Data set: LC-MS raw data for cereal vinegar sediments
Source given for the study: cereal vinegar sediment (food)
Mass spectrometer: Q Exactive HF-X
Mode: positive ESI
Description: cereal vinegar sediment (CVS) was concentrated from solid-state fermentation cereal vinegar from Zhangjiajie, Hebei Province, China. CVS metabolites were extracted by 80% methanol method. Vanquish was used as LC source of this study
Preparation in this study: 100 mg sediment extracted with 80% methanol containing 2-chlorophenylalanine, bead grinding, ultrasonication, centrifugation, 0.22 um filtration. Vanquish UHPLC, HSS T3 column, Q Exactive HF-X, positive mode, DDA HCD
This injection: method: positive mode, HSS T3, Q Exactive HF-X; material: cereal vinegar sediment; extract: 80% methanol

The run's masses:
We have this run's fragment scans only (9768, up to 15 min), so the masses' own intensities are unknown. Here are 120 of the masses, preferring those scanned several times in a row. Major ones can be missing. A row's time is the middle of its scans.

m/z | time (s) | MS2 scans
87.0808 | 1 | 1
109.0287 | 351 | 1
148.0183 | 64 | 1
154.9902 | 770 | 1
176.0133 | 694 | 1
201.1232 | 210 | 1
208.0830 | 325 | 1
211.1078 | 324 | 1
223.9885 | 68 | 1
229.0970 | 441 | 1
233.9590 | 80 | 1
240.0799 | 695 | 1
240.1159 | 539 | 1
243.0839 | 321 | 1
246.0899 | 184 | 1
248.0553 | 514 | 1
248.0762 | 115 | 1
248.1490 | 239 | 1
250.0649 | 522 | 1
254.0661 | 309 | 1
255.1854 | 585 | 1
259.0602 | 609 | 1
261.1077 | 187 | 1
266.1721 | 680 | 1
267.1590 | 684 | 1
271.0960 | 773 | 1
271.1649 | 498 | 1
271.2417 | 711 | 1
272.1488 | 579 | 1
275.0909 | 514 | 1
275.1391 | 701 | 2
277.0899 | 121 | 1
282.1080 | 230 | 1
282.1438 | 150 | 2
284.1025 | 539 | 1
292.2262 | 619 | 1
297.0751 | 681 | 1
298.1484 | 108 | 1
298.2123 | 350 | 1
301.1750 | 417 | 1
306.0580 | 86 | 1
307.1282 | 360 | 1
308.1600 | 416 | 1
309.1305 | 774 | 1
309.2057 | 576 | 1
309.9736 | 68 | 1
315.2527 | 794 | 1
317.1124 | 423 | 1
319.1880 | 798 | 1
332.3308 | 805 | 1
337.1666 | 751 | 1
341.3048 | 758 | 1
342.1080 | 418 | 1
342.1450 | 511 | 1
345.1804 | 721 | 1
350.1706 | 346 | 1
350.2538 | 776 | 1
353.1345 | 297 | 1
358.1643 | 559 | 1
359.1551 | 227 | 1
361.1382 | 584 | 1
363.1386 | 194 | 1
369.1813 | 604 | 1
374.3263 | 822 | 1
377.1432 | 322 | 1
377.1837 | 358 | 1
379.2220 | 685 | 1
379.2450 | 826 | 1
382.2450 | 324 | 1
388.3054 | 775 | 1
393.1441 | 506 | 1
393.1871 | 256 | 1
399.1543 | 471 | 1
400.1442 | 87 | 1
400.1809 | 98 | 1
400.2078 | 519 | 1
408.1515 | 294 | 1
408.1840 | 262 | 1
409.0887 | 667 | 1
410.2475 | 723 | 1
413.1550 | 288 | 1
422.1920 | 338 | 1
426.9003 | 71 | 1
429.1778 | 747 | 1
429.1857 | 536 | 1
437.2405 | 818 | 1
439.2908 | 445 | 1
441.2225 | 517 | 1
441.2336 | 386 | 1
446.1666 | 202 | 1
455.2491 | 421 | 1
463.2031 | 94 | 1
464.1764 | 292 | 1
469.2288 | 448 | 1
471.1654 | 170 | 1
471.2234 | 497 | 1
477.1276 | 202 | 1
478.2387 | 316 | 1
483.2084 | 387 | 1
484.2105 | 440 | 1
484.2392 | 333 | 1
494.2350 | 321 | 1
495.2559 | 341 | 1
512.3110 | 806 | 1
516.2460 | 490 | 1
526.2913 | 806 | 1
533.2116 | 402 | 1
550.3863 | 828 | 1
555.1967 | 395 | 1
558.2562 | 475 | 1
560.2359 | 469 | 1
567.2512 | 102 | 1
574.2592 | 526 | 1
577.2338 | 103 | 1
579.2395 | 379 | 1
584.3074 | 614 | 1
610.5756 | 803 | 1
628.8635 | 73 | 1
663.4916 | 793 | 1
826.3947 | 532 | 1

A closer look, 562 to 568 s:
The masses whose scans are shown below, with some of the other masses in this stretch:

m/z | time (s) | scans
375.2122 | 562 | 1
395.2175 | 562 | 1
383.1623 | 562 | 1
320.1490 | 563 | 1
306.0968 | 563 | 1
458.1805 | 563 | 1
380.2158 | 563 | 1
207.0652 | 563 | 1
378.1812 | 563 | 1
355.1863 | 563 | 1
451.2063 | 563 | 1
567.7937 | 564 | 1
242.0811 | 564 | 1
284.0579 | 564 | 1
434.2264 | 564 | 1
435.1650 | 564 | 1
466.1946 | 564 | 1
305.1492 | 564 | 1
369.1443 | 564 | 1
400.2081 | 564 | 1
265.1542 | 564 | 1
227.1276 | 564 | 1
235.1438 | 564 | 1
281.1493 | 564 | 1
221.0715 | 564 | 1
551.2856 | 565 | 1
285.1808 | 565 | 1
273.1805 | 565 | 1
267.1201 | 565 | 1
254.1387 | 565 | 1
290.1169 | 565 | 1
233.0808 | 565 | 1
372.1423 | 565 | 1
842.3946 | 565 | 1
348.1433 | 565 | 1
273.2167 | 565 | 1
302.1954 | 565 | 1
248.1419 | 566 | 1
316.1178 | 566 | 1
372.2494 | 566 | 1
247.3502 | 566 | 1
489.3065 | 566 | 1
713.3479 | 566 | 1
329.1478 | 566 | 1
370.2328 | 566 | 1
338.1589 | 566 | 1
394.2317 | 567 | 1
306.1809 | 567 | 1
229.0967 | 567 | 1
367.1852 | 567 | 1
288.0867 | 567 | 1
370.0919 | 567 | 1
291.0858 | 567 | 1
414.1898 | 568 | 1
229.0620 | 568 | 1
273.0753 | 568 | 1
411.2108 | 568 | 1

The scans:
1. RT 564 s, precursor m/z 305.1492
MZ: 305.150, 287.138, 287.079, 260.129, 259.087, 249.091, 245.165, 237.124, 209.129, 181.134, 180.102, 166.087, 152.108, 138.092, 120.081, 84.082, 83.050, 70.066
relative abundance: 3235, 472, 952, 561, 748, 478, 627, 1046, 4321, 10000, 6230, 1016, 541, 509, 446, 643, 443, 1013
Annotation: The ion is C16H21N2O4+. (p = 0.93).
Assigned peaks:
- 70.066 C4H8N+
- 83.050 C5H7O+
- 84.082 C5H10N+
- 120.081 C8H10N+ (C8H11NO4 lost)
- 138.092 C8H12NO+ (C8H9NO3 lost)
- 152.108 C9H14NO+ (C7H7NO3 lost)
- 166.087 C9H12NO2+ (C7H9NO2 lost)
- 180.102 C10H14NO2+ (C6H7NO2 lost)
- 181.134 C10H17N2O+ (C6H4O3 lost)
- 209.129 C11H17N2O2+ (C5H4O2 lost)
- 237.124 C12H17N2O3+ (C4H4O lost)
- 260.129 C15H18NO3+ (CH3NO lost)
- 305.150 C16H21N2O4+ precursor

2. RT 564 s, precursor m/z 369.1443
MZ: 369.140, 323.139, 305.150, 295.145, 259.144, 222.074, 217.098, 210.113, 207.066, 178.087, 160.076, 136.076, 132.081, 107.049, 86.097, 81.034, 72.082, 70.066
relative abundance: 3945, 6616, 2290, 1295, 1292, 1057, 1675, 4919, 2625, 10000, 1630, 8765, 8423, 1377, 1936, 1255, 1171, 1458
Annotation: Ion formula probably C20H21N2O5+. (p = 0.89). Likely class: Carboxylic acids and derivatives.
Assigned peaks:
- 70.066 C4H8N+
- 72.082 C4H10N+
- 81.034 C5H5O+
- 86.097 C5H12N+
- 107.049 C7H7O+
- 132.081 C9H10N+
- 136.076 C8H10NO+
- 160.076 C10H10NO+
- 178.087 C10H12NO2+ (C10H9NO3 lost)
- 207.066 C11H11O4+ (C9H10N2O lost)
- 210.113 C11H16NO3+ (C9H5NO2 lost)
- 217.098 C12H13N2O2+ (C8H8O3 lost)
- 295.145 C18H19N2O2+ (C2H2O3 lost)

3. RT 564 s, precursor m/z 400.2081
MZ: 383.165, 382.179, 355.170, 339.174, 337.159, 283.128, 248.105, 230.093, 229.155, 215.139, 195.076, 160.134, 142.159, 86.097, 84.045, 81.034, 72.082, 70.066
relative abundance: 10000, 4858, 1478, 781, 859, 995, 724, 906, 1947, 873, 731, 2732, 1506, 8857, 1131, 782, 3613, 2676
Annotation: By mass alone: 160.134 C8H18NO2+, 142.159 C9H20N+, 86.097 C5H12N+, 84.045 C4H6NO+, 81.034 C5H5O+. Possible markers: 86.097 (leucine or isoleucine immonium). Formula: undetermined. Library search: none.

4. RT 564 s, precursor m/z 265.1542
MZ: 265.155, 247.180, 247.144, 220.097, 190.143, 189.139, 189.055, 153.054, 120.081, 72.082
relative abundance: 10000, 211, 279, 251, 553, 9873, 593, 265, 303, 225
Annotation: Ion C14H21N2O3+, likely [M+H]+ of C14H20N2O3; structure open. (p = 0.80).
Assigned peaks:
- 189.139 C12H17N2+ (C2H4O3 lost)
- 265.155 C14H21N2O3+ precursor

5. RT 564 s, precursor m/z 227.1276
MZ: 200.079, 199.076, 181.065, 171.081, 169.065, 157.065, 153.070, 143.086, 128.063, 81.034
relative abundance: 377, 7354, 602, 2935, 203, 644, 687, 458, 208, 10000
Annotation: Ion C12H19O4+, likely [M+H]+ of C12H18O4; structure open.

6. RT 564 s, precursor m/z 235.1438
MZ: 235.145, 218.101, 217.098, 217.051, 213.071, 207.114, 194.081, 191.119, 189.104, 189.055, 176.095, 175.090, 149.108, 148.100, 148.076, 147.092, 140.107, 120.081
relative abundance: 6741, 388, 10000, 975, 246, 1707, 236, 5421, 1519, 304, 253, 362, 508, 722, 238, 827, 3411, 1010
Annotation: Ion formula probably C13H19N2O2+. May be an in-source fragment. (p = 0.87).
Assigned peaks:
- 120.081 C8H10N+ (C5H9NO2 lost)
- 140.107 C8H14NO+ (C5H5NO lost)
- 147.092 C9H11N2+ (C4H8O2 lost)
- 149.108 C9H13N2+ (C4H6O2 lost)
- 191.119 C11H15N2O+ (C2H4O lost)
- 207.114 C11H15N2O2+ (C2H4 lost)
- 235.145 C13H19N2O2+ precursor

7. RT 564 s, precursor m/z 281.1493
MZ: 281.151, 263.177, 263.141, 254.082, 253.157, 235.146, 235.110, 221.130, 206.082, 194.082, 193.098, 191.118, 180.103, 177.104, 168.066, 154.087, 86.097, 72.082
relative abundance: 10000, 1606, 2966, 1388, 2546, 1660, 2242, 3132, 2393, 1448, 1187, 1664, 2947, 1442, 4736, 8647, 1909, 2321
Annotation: The ion is C14H21N2O4+. May be an in-source fragment. (p = 0.99).
Assigned peaks:
- 72.082 C4H10N+
- 86.097 C5H12N+ (C9H9NO4 lost)
- 154.087 C8H12NO2+ (C6H9NO2 lost)
- 168.066 C8H10NO3+ (C6H11NO lost)
- 180.103 C10H14NO2+ (C4H7NO2 lost)
- 191.118 C11H15N2O+ (C3H6O3 lost)
- 193.098 C10H13N2O2+ (C4H8O2 lost)
- 194.082 C10H12NO3+ (C4H9NO lost)
- 206.082 C11H12NO3+ (C3H9NO lost)
- 221.130 C12H17N2O2+ (C2H4O2 lost)
- 235.146 C13H19N2O2+ (CH2O2 lost)
- 263.141 C14H19N2O3+ (H2O lost)
- 281.151 C14H21N2O4+ precursor

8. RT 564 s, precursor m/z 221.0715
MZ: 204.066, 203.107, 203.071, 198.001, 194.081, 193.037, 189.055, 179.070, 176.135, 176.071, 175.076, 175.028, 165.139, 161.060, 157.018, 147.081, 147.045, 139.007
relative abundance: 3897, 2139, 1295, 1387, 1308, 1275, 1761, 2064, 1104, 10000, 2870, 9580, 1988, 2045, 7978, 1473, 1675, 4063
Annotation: Formula: undetermined. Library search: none.

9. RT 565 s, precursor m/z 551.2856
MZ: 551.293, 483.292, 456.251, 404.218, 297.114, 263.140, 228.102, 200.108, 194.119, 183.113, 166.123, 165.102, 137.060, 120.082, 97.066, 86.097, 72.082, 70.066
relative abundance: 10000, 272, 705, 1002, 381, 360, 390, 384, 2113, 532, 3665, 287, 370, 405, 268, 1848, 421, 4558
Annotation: By mass alone: 166.123 C10H16NO+, 120.082 C8H10N+, 86.097 C5H12N+. Possible markers: 86.097 (leucine or isoleucine immonium). Formula: undetermined. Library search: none.

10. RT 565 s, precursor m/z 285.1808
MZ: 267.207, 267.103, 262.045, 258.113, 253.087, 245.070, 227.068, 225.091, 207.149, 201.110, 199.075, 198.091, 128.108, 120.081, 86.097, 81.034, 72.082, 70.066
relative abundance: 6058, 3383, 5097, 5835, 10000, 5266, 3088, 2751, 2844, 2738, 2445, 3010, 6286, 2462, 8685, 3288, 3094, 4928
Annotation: Ion formula probably C14H25N2O4+. This ion alone may not settle the call.

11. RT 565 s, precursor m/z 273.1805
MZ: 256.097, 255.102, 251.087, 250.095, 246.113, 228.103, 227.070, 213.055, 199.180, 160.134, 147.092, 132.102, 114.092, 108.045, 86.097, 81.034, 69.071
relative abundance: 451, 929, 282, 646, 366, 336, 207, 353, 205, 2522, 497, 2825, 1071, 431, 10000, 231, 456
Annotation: Ion C13H25N2O4+, likely [M+H]+ of C13H24N2O4; structure open. (p = 0.95). Likely class: Carboxylic acids and derivatives.
Assigned peaks:
- 69.071 C5H9+
- 86.097 C5H12N+ (C8H13NO4 lost)
- 108.045 C6H6NO+
- 114.092 C6H12NO+ (C7H13NO3 lost)
- 132.102 C6H14NO2+ (C7H11NO2 lost)
- 147.092 C9H11N2+
- 160.134 C8H18NO2+ (C5H7NO2 lost)

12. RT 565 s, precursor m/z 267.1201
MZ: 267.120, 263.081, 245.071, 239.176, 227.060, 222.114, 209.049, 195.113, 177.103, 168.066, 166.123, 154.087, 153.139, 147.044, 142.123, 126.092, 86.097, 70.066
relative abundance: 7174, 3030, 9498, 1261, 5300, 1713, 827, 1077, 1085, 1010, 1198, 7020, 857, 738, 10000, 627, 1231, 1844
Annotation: By mass alone: 126.092 C7H12NO+. Formula: undetermined. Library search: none.

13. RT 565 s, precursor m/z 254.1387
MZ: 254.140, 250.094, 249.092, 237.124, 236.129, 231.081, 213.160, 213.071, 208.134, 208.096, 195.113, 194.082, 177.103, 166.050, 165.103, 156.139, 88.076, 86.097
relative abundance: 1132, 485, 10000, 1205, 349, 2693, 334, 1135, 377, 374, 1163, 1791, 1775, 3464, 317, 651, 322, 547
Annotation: By mass alone: 156.139 C9H18NO+, 86.097 C5H12N+. Formula: undetermined. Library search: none.

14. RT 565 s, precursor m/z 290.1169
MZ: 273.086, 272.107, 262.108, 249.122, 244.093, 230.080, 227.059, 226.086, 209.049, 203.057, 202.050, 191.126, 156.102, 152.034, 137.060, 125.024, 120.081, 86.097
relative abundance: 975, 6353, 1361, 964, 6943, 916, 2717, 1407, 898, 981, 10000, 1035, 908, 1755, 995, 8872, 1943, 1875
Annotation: Neutral losses: H2O to 272.107. By mass alone: 156.102 C8H14NO2+, 125.024 C6H5O3+, 120.081 C8H10N+, 86.097 C5H12N+. Possible markers: 120.081 (phenylalanine immonium), 86.097 (leucine or isoleucine immonium). Formula: undetermined. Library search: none.

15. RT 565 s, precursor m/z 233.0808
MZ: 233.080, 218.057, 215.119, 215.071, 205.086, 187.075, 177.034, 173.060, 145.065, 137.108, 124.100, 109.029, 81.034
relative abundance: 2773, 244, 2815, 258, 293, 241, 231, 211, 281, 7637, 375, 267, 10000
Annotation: Ion C13H13O4+, likely [M+H]+ of C13H12O4; structure open.

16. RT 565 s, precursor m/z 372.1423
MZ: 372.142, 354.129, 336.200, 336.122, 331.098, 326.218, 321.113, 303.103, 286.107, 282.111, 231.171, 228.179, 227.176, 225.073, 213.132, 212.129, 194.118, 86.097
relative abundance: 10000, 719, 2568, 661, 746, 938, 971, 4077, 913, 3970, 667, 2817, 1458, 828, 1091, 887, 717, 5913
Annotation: Ion formula probably C18H23NNaO6+. This ion alone may not settle the call.

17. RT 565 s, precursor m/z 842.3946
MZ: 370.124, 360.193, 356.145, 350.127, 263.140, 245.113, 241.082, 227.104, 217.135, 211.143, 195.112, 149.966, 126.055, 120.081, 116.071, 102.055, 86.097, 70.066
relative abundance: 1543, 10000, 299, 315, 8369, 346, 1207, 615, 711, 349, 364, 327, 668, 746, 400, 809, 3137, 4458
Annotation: By mass alone: 126.055 C6H8NO2+, 120.081 C8H10N+, 102.055 C4H8NO2+, 86.097 C5H12N+, 70.066 C4H8N+. Possible markers: 86.097 (leucine or isoleucine immonium), 70.066 (proline immonium). Formula: undetermined. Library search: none.

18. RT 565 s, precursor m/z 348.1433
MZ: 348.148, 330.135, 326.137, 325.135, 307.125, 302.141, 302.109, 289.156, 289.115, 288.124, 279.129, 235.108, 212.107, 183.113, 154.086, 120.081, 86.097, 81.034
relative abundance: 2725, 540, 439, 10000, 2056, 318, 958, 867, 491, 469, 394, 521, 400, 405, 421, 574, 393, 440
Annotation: Ion formula probably C18H22NO6+. This scan alone may not settle the call. Much of the strong signal is not assigned to this ion.

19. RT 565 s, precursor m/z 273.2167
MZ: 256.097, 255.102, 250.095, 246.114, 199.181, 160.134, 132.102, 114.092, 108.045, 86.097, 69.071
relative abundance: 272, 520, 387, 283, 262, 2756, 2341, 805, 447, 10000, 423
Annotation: Ion C14H29N2O3+, likely [M+H]+ of C14H28N2O3; structure open. (p = 0.99). Likely class: Carboxylic acids and derivatives.
Assigned peaks:
- 69.071 C5H9+
- 86.097 C5H12N+ (C9H17NO3 lost)
- 108.045 C6H6NO+
- 114.092 C6H12NO+ (C8H17NO2 lost)
- 132.102 C6H14NO2+ (C8H15NO lost)
- 160.134 C8H18NO2+ (C6H11NO lost)

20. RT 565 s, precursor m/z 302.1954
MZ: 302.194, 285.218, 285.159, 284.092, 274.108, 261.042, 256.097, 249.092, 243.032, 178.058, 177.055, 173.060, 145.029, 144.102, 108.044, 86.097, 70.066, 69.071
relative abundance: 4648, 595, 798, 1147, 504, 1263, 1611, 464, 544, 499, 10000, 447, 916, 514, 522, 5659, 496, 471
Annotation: By mass alone: 86.097 C5H12N+. Possible markers: 86.097 (leucine or isoleucine immonium). Formula: undetermined. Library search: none.

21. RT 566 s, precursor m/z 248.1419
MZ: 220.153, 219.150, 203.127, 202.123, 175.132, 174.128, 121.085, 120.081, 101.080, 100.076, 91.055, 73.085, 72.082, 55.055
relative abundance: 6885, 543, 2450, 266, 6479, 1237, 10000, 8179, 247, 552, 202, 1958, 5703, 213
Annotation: By mass alone: 174.128 C12H16N+, 120.081 C8H10N+, 100.076 C5H10NO+, 72.082 C4H10N+. Possible markers: 120.081 (phenylalanine immonium). Formula: undetermined. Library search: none.

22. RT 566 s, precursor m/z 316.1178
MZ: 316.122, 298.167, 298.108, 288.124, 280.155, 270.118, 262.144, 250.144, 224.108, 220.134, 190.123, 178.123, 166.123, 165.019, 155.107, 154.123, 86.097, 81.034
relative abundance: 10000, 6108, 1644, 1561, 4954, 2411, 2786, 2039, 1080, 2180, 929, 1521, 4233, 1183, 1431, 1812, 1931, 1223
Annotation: Neutral losses: H2O to 298.108, CO to 288.124. By mass alone: 166.123 C10H16NO+, 155.107 C9H15O2+, 154.123 C9H16NO+, 86.097 C5H12N+, 81.034 C5H5O+. Possible markers: 86.097 (leucine or isoleucine immonium). Formula: undetermined. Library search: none.

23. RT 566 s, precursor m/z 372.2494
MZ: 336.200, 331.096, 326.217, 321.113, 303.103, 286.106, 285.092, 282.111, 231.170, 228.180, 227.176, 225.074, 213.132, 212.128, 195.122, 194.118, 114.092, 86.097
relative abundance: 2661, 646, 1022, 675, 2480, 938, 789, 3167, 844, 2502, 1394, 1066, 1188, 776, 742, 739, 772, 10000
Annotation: Ion C18H34N3O5+, likely [M+H]+ of C18H33N3O5; structure open.

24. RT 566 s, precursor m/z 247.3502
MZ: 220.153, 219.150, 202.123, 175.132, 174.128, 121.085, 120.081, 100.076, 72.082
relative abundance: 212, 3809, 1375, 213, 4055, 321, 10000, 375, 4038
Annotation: Formula: undetermined. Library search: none.

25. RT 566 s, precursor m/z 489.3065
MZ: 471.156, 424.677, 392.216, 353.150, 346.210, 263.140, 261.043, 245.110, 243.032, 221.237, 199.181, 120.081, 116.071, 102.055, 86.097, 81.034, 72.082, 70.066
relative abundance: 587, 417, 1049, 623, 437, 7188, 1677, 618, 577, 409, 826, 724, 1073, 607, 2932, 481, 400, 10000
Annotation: Ion C26H41N4O5+, likely [M+H]+ of C26H40N4O5; structure open. (p = 0.94). Likely class: Polypeptides.
Assigned peaks:
- 70.066 C4H8N+
- 72.082 C4H10N+
- 81.034 C5H5O+
- 86.097 C5H12N+
- 102.055 C4H8NO2+
- 116.071 C5H10NO2+
- 120.081 C8H10N+
- 199.181 C11H23N2O+
- 263.140 C14H19N2O3+
Candidates for C26H40N4O5 [M+H]+, with the chance of each:
- CCC(C)C(NC(=O)C(N)CC(C)C)C(=O)N1CCCC1C(=O)NC(Cc1ccccc1)C(=O)O (in silico) 0.07
- CC(C)CC(N)C(=O)NC(CC(C)C)C(=O)N1CCCC1C(=O)NC(Cc1ccccc1)C(=O)O (in silico) 0.05
- CCC(C)C(N)C(=O)NC(C(=O)N1CCCC1C(=O)NC(Cc1ccccc1)C(=O)O)C(C)CC (in silico) 0.04
- CCC(C)C(N)C(=O)NC(CC(C)C)C(=O)N1CCCC1C(=O)NC(Cc1ccccc1)C(=O)O (in silico) 0.03
- something else 0.81

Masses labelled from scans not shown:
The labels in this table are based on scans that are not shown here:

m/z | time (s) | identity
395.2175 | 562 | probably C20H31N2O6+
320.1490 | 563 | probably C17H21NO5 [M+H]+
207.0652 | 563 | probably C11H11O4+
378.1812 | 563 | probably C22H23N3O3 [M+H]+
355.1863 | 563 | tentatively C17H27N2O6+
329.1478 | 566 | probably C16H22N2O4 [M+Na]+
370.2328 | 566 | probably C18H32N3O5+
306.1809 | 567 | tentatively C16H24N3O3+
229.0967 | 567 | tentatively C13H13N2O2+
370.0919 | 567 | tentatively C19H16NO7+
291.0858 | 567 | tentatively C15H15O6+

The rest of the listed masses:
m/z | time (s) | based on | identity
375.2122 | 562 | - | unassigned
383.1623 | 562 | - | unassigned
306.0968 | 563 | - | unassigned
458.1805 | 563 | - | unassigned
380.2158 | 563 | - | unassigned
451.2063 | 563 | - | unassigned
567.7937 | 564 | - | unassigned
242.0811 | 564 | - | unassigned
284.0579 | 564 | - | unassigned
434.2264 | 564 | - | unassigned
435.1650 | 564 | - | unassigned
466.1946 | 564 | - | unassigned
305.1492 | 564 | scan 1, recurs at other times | C16H21N2O4+ (perhaps background, or a peak's tail)
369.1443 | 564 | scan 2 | tentatively C20H21N2O5+
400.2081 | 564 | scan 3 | unassigned
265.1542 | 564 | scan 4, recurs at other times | probably C14H20N2O3 [M+H]+ (perhaps background, or a peak's tail)
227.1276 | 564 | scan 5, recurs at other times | probably C12H18O4 [M+H]+ (perhaps background, or a peak's tail)
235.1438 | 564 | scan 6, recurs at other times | tentatively C13H19N2O2+ (perhaps background, or a peak's tail)
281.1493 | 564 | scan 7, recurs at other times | C14H21N2O4+ (perhaps background, or a peak's tail)
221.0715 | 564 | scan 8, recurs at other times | unassigned (perhaps background, or a peak's tail)
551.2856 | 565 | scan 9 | unassigned
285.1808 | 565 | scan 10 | tentatively C14H25N2O4+
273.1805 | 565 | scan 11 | probably C13H24N2O4 [M+H]+
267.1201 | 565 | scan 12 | unassigned
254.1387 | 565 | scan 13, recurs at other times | unassigned (perhaps background, or a peak's tail)
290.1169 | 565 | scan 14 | unassigned
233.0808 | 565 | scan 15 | probably C13H12O4 [M+H]+
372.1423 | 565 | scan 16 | tentatively C18H23NNaO6+
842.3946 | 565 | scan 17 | unassigned
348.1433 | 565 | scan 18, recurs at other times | tentatively C18H22NO6+ (the spectrum may be mixed) (perhaps background, or a peak's tail)
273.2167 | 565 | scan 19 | probably C14H28N2O3 [M+H]+
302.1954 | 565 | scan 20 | unassigned
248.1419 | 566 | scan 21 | unassigned
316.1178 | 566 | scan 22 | unassigned
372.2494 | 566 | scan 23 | probably C18H33N3O5 [M+H]+
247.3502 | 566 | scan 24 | unassigned
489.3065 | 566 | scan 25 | probably C26H40N4O5 [M+H]+
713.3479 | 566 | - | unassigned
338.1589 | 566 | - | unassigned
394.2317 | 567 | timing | probably [M+Na]+ of the molecule that gives 372.2494 (C18H33N3O5)
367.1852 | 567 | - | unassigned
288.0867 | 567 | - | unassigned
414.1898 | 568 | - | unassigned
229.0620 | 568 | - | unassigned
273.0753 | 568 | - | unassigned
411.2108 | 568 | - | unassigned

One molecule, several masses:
- At 566 s, 2 masses probably come from one molecule, C18H33N3O5: 372.2494 [M+H]+ and 394.2317 [M+Na]+.